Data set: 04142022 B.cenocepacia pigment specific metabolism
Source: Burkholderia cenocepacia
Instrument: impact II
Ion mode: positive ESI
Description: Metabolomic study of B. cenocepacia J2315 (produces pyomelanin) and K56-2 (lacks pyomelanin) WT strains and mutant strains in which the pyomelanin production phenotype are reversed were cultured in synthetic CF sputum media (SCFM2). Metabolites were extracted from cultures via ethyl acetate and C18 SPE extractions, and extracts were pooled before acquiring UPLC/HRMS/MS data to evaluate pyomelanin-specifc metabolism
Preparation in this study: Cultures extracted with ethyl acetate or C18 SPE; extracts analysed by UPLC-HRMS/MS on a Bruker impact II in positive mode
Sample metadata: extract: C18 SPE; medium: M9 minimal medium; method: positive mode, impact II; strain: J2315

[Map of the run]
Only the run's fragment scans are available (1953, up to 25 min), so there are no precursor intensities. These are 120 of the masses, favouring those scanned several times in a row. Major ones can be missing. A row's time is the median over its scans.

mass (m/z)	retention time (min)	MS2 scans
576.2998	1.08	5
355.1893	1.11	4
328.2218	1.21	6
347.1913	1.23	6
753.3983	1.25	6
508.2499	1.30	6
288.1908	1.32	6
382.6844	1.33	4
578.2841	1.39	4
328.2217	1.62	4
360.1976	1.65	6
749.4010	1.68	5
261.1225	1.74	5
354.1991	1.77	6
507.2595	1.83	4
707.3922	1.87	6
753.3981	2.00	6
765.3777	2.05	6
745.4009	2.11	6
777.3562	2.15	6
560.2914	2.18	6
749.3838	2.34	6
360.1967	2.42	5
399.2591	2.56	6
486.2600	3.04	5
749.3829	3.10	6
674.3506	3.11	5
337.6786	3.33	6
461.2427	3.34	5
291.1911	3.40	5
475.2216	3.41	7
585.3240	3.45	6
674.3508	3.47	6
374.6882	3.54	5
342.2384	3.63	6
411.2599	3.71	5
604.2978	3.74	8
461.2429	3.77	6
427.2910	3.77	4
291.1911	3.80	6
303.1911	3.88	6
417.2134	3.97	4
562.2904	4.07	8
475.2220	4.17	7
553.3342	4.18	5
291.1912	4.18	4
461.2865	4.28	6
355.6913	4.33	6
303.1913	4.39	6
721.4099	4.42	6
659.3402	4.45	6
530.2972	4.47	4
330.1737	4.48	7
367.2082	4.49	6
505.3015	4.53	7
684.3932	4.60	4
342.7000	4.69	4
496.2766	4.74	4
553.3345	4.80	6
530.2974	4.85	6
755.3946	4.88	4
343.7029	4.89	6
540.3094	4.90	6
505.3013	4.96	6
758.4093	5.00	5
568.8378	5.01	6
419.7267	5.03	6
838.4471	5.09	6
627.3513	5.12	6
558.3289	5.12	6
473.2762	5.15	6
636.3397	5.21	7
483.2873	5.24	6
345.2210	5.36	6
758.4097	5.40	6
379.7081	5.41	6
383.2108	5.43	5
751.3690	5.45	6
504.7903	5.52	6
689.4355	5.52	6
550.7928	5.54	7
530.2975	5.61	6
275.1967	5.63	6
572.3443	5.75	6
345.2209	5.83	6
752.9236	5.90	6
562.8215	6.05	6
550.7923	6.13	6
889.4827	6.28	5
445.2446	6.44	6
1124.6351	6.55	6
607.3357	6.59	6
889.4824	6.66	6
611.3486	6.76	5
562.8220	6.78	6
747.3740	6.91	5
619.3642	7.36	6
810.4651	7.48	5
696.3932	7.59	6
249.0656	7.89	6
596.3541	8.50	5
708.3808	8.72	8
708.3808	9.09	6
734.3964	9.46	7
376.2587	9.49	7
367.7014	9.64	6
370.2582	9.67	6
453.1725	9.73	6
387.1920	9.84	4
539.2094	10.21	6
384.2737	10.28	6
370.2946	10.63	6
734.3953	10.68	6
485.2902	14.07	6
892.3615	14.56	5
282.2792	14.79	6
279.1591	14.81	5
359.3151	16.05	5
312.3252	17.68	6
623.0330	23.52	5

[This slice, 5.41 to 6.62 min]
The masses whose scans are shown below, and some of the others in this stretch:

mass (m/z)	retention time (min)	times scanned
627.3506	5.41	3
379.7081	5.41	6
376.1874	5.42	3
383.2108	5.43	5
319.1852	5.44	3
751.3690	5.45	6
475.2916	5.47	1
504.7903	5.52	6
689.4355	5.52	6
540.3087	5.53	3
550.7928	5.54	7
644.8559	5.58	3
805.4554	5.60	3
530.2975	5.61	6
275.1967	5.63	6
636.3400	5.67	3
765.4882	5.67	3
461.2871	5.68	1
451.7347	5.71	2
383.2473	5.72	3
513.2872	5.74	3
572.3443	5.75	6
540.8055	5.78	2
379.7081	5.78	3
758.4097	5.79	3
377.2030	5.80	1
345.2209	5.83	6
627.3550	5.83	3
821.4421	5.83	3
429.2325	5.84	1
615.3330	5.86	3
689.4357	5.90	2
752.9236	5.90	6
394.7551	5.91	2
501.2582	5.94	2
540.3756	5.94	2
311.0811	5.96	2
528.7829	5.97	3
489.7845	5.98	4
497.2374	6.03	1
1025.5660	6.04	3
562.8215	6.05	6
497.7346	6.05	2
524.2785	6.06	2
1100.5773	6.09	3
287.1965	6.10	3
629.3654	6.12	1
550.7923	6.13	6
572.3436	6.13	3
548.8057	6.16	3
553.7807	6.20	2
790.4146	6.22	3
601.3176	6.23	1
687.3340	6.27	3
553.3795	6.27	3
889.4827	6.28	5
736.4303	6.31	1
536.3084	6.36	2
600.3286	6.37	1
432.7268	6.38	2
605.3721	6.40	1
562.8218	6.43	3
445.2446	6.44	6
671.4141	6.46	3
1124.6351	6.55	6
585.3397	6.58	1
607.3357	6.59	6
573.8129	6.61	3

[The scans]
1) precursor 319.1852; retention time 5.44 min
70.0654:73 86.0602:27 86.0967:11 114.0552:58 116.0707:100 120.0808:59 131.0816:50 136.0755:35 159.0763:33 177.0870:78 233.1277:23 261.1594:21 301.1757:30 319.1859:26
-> Tentative composition C14H27N2O6+.
Peak assignments: 319.1859 C14H27N2O6+ precursor; 301.1757 C14H25N2O5+ loss of H2O; 233.1277 C13H17N2O2+; 177.0870 C6H13N2O4+; 159.0763 C6H11N2O3+; 136.0755 C8H10NO+; 131.0816 C5H11N2O2+; 120.0808 C8H10N+; 116.0707 C5H10NO2+; 114.0552 C5H8NO2+; 86.0967 C5H12N+; 86.0602 C4H8NO+; 70.0654 C4H8N+

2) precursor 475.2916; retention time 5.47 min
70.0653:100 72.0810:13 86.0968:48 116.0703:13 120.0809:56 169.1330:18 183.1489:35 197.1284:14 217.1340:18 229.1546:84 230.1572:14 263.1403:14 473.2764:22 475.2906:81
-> Ion C25H39N4O5+, likely [M+H]+ of C25H38N4O5; structure open. Class: Polypeptides.
Candidates for C25H38N4O5 [M+H]+, with the chance of each: CCC(C)C(NC(=O)C1CCCN1C(=O)C(Cc1ccccc1)NC(=O)C(N)C(C)C)C(=O)O (in silico) (13%); CC(C)CC(NC(=O)C1CCCN1C(=O)C(Cc1ccccc1)NC(=O)C(N)C(C)C)C(=O)O (in silico) (5%); something else (82%)
Peak assignments: 475.2906 C25H39N4O5+ precursor; 263.1403 C14H19N2O3+; 229.1546 C11H21N2O3+; 217.1340 C13H17N2O+; 197.1284 C10H17N2O2+; 183.1489 C10H19N2O+; 169.1330 C9H17N2O+; 120.0809 C8H10N+; 116.0703 C5H10NO2+; 86.0968 C5H12N+; 72.0810 C4H10N+; 70.0653 C4H8N+

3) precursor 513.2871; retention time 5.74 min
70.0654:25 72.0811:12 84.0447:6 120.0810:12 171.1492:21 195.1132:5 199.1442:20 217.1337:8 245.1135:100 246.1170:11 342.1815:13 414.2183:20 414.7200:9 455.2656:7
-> By mass alone: 171.1492 C9H19N2O+, 120.0810 C8H10N+, 84.0447 C4H6NO+, 72.0811 C4H10N+, 70.0654 C4H8N+.

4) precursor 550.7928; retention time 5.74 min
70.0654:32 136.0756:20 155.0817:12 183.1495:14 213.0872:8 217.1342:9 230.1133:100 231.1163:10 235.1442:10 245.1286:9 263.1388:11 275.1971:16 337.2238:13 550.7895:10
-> By mass alone: 155.0817 C7H11N2O2+, 136.0756 C8H10NO+, 70.0654 C4H8N+.

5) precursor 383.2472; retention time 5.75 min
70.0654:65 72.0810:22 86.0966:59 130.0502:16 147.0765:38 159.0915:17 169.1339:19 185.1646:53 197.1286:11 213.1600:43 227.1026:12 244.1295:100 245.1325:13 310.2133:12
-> By mass alone: 169.1339 C9H17N2O+, 159.0915 C10H11N2+, 147.0765 C5H11N2O3+, 130.0502 C5H8NO3+, 86.0966 C5H12N+, 72.0810 C4H10N+, 70.0654 C4H8N+.

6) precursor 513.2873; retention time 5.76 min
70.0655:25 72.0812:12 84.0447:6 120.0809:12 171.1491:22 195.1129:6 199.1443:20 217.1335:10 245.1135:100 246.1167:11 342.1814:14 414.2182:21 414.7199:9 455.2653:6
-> By mass alone: 120.0809 C8H10N+, 84.0447 C4H6NO+, 72.0812 C4H10N+, 70.0655 C4H8N+.

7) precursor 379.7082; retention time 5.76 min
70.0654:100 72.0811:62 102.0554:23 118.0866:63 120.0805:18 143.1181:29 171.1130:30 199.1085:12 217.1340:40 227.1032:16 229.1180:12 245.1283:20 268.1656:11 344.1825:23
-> By mass alone: 171.1130 C8H15N2O2+, 143.1181 C7H15N2O+, 120.0805 C8H10N+, 118.0866 C5H12NO2+, 102.0554 C4H8NO2+, 72.0811 C4H10N+, 70.0654 C4H8N+.

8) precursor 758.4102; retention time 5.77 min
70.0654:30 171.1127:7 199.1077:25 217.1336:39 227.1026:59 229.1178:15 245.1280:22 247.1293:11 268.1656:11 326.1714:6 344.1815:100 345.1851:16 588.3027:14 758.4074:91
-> Ion C37H56N7O10+, likely [M+H]+ of C37H55N7O10; structure open. Class: Carboxylic acids and derivatives.
Candidates for C37H55N7O10 [M+H]+, with the chance of each: CC(NC(=O)C(N)C(C)C)C(=O)N1CCCC1C(=O)NC(Cc1ccccc1)C(=O)N1CCCC1C(=O)NC(CCC(=O)O)C(=O)NC(C(=O)O)C(C)C (in silico) (22%); something else (78%)
Peak assignments: 758.4074 C37H56N7O10+ precursor; 588.3027 C29H42N5O8+; 268.1656 C13H22N3O3+; 245.1280 C14H17N2O2+; 229.1178 C10H17N2O4+; 227.1026 C10H15N2O4+; 217.1336 C13H17N2O+; 199.1077 C9H15N2O3+; 171.1127 C8H15N2O2+; 70.0654 C4H8N+

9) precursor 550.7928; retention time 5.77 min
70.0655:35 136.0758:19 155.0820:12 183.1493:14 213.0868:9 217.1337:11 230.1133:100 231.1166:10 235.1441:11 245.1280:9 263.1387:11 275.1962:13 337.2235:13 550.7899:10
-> By mass alone: 155.0820 C7H11N2O2+, 136.0758 C8H10NO+, 70.0655 C4H8N+.

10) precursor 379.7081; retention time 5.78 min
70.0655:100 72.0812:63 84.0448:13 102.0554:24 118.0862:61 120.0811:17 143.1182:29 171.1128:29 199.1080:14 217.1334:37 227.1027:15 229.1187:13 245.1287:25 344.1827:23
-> By mass alone: 171.1128 C8H15N2O2+, 143.1182 C7H15N2O+, 120.0811 C8H10N+, 118.0862 C5H12NO2+, 102.0554 C4H8NO2+, 84.0448 C4H6NO+, 72.0812 C4H10N+, 70.0655 C4H8N+.

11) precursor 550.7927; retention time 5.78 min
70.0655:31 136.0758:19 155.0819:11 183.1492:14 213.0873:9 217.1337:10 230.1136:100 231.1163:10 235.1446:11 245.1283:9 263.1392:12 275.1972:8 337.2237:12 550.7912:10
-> By mass alone: 155.0819 C7H11N2O2+, 136.0758 C8H10NO+, 70.0655 C4H8N+.

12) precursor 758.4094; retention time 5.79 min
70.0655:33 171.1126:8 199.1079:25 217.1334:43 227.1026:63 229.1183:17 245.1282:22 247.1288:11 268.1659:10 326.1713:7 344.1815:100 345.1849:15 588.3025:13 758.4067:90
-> Ion C37H56N7O10+, likely [M+H]+ of C37H55N7O10; structure open. Class: Carboxylic acids and derivatives.
Candidates for C37H55N7O10 [M+H]+, with the chance of each: CC(NC(=O)C(N)C(C)C)C(=O)N1CCCC1C(=O)NC(Cc1ccccc1)C(=O)N1CCCC1C(=O)NC(CCC(=O)O)C(=O)NC(C(=O)O)C(C)C (in silico) (22%); something else (78%)
Peak assignments: 758.4067 C37H56N7O10+ precursor; 588.3025 C29H42N5O8+; 268.1659 C13H22N3O3+; 247.1288 C10H19N2O5+; 245.1282 C14H17N2O2+; 229.1183 C10H17N2O4+; 227.1026 C10H15N2O4+; 217.1334 C13H17N2O+; 199.1079 C9H15N2O3+; 171.1126 C8H15N2O2+; 70.0655 C4H8N+

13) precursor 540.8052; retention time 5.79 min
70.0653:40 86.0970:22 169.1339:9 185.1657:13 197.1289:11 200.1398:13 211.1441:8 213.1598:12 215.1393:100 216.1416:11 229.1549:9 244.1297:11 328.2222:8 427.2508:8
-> By mass alone: 169.1339 C9H17N2O+, 86.0970 C5H12N+, 70.0653 C4H8N+.

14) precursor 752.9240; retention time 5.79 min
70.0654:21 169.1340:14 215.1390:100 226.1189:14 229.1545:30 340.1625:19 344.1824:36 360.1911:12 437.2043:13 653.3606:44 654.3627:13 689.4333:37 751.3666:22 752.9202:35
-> By mass alone: 169.1340 C9H17N2O+, 70.0654 C4H8N+.

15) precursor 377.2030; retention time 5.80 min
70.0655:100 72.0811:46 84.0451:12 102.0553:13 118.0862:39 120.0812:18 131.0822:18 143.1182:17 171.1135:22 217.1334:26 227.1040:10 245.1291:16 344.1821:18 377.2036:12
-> By mass alone: 143.1182 C7H15N2O+, 120.0812 C8H10N+, 118.0862 C5H12NO2+, 102.0553 C4H8NO2+, 84.0451 C4H6NO+, 72.0811 C4H10N+, 70.0655 C4H8N+. Candidate ion formulas, none certain: C15H29N4O7+ 0.21.

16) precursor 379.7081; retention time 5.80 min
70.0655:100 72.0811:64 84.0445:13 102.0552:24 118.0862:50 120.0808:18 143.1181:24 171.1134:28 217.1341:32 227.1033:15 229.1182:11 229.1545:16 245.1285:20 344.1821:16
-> By mass alone: 143.1181 C7H15N2O+, 120.0808 C8H10N+, 118.0862 C5H12NO2+, 102.0552 C4H8NO2+, 84.0445 C4H6NO+, 72.0811 C4H10N+, 70.0655 C4H8N+.

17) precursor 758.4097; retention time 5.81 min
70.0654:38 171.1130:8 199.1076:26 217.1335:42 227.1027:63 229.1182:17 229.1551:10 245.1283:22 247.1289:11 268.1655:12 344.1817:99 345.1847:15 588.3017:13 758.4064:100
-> Ion C37H56N7O10+, likely [M+H]+ of C37H55N7O10; structure open. Class: Carboxylic acids and derivatives.
Candidates for C37H55N7O10 [M+H]+, with the chance of each: CC(NC(=O)C(N)C(C)C)C(=O)N1CCCC1C(=O)NC(Cc1ccccc1)C(=O)N1CCCC1C(=O)NC(CCC(=O)O)C(=O)NC(C(=O)O)C(C)C (in silico) (22%); something else (78%)
Peak assignments: 758.4064 C37H56N7O10+ precursor; 268.1655 C13H22N3O3+; 247.1289 C10H19N2O5+; 245.1283 C14H17N2O2+; 229.1551 C11H21N2O3+; 229.1182 C10H17N2O4+; 227.1027 C10H15N2O4+; 217.1335 C13H17N2O+; 199.1076 C9H15N2O3+; 171.1130 C8H15N2O2+; 70.0654 C4H8N+

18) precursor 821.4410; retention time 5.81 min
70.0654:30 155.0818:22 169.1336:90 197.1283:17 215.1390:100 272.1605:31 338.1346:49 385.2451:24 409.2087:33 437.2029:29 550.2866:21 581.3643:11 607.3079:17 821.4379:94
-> Ion C38H61N8O12+, likely [M+H]+ of C38H60N8O12; structure open.
Candidates for C38H60N8O12 [M+H]+, with the chance of each: CC(C)CC(NC(=O)C(NC(=O)C1CCCN1C(=O)C(CCC(=O)O)NC(=O)C1CCC(=O)N1)C(C)C)C(=O)NCC(=O)N1CCCC1C(=O)NC(C(=O)O)C(C)C (in silico) (20%); something else (80%)
Peak assignments: 821.4379 C38H61N8O12+ precursor; 607.3079 C28H43N6O9+; 272.1605 C12H22N3O4+; 215.1390 C10H19N2O3+; 197.1283 C10H17N2O2+; 169.1336 C9H17N2O+; 155.0818 C7H11N2O2+; 70.0654 C4H8N+

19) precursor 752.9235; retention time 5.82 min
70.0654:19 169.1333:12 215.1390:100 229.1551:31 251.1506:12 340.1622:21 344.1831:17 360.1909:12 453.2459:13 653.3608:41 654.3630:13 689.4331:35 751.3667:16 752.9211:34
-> By mass alone: 70.0654 C4H8N+.

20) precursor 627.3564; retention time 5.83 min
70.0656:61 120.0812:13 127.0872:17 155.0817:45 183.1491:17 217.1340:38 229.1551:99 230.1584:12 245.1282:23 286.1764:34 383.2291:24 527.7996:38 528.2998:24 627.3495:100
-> By mass alone: 155.0817 C7H11N2O2+, 127.0872 C6H11N2O+, 120.0812 C8H10N+, 70.0656 C4H8N+.

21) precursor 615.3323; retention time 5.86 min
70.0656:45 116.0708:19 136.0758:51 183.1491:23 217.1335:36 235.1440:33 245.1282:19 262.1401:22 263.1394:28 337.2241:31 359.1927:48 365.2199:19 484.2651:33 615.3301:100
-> By mass alone: 136.0758 C8H10NO+, 116.0708 C5H10NO2+, 70.0656 C4H8N+.

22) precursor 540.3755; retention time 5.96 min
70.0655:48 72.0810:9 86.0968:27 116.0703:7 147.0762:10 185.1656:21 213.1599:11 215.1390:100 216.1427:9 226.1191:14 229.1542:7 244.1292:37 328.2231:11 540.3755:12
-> Ion C27H50N5O6+, likely [M+H]+ of C27H49N5O6; structure open. Class: Polypeptides.
Peak assignments: 540.3755 C27H50N5O6+ precursor; 328.2231 C16H30N3O4+; 244.1292 C10H18N3O4+; 229.1542 C11H21N2O3+; 226.1191 C10H16N3O3+; 215.1390 C10H19N2O3+; 213.1599 C11H21N2O2+; 185.1656 C10H21N2O+; 147.0762 C5H11N2O3+; 116.0703 C5H10NO2+; 86.0968 C5H12N+; 72.0810 C4H10N+; 70.0655 C4H8N+

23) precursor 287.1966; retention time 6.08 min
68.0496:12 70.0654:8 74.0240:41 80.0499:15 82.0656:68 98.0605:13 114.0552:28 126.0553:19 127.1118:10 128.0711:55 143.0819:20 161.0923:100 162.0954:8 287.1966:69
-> Tentative composition C14H27N2O4+. Class: Carboxylic acids and derivatives.
Peak assignments: 287.1966 C14H27N2O4+ precursor; 161.0923 C6H13N2O3+; 143.0819 C6H11N2O2+; 128.0711 C6H10NO2+; 127.1118 C8H15O+; 126.0553 C6H8NO2+; 114.0552 C5H8NO2+; 98.0605 C5H8NO+; 82.0656 C5H8N+; 80.0499 C5H6N+; 74.0240 C2H4NO2+; 70.0654 C4H8N+; 68.0496 C4H6N+

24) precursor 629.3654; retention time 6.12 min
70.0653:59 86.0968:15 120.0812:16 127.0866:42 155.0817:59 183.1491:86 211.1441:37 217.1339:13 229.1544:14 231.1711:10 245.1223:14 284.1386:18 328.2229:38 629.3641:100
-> Ion C32H49N6O7+, likely [M+H]+ of C32H48N6O7; structure open. Class: Polypeptides.
Candidates for C32H48N6O7 [M+H]+, with the chance of each: CCC(C)C(NC(=O)C1CCCN1C(=O)C(Cc1ccccc1)NC(=O)C1CCCN1C(=O)CN)C(=O)NC(C(=O)O)C(C)C (44%); CC(C)CC(NC(=O)C1CCCN1C(=O)C(Cc1ccccc1)NC(=O)C1CCCN1C(=O)CN)C(=O)NC(C(=O)O)C(C)C (in silico) (7%); something else (49%)
Peak assignments: 629.3641 C32H49N6O7+ precursor; 328.2229 C16H30N3O4+; 284.1386 C16H18N3O2+; 231.1711 C11H23N2O3+; 229.1544 C11H21N2O3+; 217.1339 C13H17N2O+; 211.1441 C11H19N2O2+; 183.1491 C10H19N2O+; 155.0817 C7H11N2O2+; 127.0866 C6H11N2O+; 120.0812 C8H10N+; 86.0968 C5H12N+; 70.0653 C4H8N+

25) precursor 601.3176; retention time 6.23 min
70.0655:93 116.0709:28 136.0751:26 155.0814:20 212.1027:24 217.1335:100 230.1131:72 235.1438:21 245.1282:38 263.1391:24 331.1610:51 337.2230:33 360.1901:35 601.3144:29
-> By mass alone: 116.0709 C5H10NO2+, 70.0655 C4H8N+.

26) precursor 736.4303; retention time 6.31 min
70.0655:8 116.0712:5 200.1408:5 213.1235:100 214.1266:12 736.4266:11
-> By mass alone: 116.0712 C5H10NO2+, 70.0655 C4H8N+.

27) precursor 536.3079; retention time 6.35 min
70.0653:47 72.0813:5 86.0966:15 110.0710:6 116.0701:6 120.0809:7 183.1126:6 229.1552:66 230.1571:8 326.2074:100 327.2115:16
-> Ion C26H42N5O7+, likely [M+H]+ of C26H41N5O7; structure open. Class: Polypeptides.
Candidates for C26H41N5O7 [M+H]+, with the chance of each: CC(C)CC(NC(=O)C1CCCN1C(=O)C1CCCN1C(=O)C(NC(=O)C1CCC(=O)N1)C(C)C)C(=O)O (in silico) (8%); CCC(C)C(NC(=O)C1CCCN1C(=O)C1CCCN1C(=O)C(NC(=O)C1CCC(=O)N1)C(C)C)C(=O)O (in silico) (5%); something else (87%)
Peak assignments: 326.2074 C16H28N3O4+; 229.1552 C11H21N2O3+; 183.1126 C9H15N2O2+; 120.0809 C8H10N+; 116.0701 C5H10NO2+; 110.0710 C5H8N3+; 86.0966 C5H12N+; 72.0813 C4H10N+; 70.0653 C4H8N+

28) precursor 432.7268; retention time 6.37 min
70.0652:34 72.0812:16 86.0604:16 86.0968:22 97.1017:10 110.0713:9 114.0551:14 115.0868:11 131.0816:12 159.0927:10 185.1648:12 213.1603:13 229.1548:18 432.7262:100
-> By mass alone: 131.0816 C5H11N2O2+, 115.0868 C5H11N2O+, 114.0551 C5H8NO2+, 110.0713 C5H8N3+, 97.1017 C7H13+, 86.0968 C5H12N+, 86.0604 C4H8NO+, 72.0812 C4H10N+, 70.0652 C4H8N+.

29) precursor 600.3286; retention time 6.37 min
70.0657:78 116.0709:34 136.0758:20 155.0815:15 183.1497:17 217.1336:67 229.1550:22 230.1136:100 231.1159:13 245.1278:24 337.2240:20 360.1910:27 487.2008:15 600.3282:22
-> By mass alone: 155.0815 C7H11N2O2+, 136.0758 C8H10NO+, 116.0709 C5H10NO2+, 70.0657 C4H8N+.

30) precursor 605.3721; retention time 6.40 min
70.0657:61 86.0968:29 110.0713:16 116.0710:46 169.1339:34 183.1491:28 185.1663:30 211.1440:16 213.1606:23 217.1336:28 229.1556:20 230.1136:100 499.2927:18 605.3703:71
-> By mass alone: 169.1339 C9H17N2O+, 116.0710 C5H10NO2+, 110.0713 C5H8N3+, 86.0968 C5H12N+, 70.0657 C4H8N+.

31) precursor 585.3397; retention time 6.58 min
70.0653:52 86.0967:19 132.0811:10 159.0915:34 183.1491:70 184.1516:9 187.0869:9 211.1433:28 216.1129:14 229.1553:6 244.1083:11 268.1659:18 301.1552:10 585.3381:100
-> Tentative composition C30H45N6O6+.
Candidates for C30H44N6O6 [M+H]+, with the chance of each: CCC(C)C1NC(=O)C2CCCN2C(=O)CNC(=O)C(C)NC(=O)C(Cc2ccccc2)NC(=O)C(C(C)C)NC1=O (34%); something else (66%)
Peak assignments: 585.3381 C30H45N6O6+ precursor; 301.1552 C17H21N2O3+; 268.1659 C13H22N3O3+; 244.1083 C13H14N3O2+; 229.1553 C11H21N2O3+; 216.1129 C12H14N3O+; 211.1433 C11H19N2O2+; 187.0869 C11H11N2O+; 183.1491 C10H19N2O+; 159.0915 C10H11N2+; 132.0811 C9H10N+; 86.0967 C5H12N+; 70.0653 C4H8N+

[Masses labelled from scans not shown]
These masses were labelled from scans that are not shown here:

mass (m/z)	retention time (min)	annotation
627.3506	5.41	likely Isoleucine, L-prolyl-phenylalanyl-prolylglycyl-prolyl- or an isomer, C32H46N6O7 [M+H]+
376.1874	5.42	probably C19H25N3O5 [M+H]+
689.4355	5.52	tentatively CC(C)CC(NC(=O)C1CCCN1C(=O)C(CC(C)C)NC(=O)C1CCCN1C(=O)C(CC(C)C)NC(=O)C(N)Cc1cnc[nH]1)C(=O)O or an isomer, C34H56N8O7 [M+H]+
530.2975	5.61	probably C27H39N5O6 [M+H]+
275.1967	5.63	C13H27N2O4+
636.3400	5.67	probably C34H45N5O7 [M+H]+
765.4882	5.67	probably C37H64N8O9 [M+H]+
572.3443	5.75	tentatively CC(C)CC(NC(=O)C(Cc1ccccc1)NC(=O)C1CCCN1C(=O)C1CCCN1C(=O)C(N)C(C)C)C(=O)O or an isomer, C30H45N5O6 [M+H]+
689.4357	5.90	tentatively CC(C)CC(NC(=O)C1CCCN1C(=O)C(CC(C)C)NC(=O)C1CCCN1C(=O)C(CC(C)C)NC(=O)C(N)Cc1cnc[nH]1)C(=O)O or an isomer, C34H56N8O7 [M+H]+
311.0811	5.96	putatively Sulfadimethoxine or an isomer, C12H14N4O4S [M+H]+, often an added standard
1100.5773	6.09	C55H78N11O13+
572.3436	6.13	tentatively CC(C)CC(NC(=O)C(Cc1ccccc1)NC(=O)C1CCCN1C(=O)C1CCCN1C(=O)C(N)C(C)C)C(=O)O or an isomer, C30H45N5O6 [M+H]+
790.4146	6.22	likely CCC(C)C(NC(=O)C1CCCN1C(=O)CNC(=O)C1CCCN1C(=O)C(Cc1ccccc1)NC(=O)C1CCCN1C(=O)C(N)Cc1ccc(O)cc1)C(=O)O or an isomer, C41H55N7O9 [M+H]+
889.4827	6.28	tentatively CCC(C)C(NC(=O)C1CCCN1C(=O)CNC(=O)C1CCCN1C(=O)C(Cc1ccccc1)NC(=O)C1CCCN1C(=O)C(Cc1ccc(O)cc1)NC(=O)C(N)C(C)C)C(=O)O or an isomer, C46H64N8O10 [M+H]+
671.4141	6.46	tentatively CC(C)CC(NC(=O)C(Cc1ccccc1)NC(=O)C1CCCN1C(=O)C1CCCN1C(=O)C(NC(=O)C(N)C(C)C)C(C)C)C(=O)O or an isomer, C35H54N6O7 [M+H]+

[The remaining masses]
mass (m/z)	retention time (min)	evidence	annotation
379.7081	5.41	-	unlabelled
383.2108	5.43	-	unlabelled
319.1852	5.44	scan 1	tentatively C14H27N2O6+
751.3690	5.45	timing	probably [2M+H]+ of the molecule that gives 376.1874 (C19H25N3O5)
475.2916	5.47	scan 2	probably C25H38N4O5 [M+H]+
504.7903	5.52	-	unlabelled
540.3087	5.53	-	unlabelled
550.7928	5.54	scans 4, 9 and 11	unlabelled
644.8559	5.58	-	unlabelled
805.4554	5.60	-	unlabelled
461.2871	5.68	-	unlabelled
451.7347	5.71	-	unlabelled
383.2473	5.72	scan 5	unlabelled
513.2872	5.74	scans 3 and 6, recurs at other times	unlabelled (perhaps background, or a peak's tail)
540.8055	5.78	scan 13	unlabelled
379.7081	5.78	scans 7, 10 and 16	unlabelled
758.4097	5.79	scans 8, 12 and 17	probably C37H55N7O10 [M+H]+
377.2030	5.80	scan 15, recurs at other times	unlabelled (perhaps background, or a peak's tail)
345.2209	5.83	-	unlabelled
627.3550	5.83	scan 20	unlabelled
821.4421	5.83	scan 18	probably C38H60N8O12 [M+H]+
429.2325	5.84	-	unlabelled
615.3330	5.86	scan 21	unlabelled
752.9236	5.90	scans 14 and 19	unlabelled
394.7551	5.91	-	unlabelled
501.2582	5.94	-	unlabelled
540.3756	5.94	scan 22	probably C27H49N5O6 [M+H]+
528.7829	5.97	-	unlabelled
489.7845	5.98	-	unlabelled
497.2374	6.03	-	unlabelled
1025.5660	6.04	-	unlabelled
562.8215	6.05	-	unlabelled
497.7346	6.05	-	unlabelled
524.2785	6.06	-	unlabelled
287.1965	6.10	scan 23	tentatively C14H27N2O4+
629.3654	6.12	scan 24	probably C32H48N6O7 [M+H]+
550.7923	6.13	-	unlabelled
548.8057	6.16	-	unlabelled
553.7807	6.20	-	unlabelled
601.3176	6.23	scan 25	unlabelled
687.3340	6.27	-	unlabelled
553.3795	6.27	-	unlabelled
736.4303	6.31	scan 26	unlabelled
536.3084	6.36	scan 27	probably C26H41N5O7 [M+H]+
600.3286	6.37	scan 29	unlabelled
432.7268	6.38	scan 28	unlabelled
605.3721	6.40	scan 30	unlabelled
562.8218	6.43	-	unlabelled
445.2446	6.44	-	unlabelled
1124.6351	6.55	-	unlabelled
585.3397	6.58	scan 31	tentatively C30H45N6O6+
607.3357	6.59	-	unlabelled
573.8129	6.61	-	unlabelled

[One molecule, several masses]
- At 5.42 min, 2 masses probably come from one molecule, C19H25N3O5: 376.1874 [M+H]+ and 751.3690 [2M+H]+.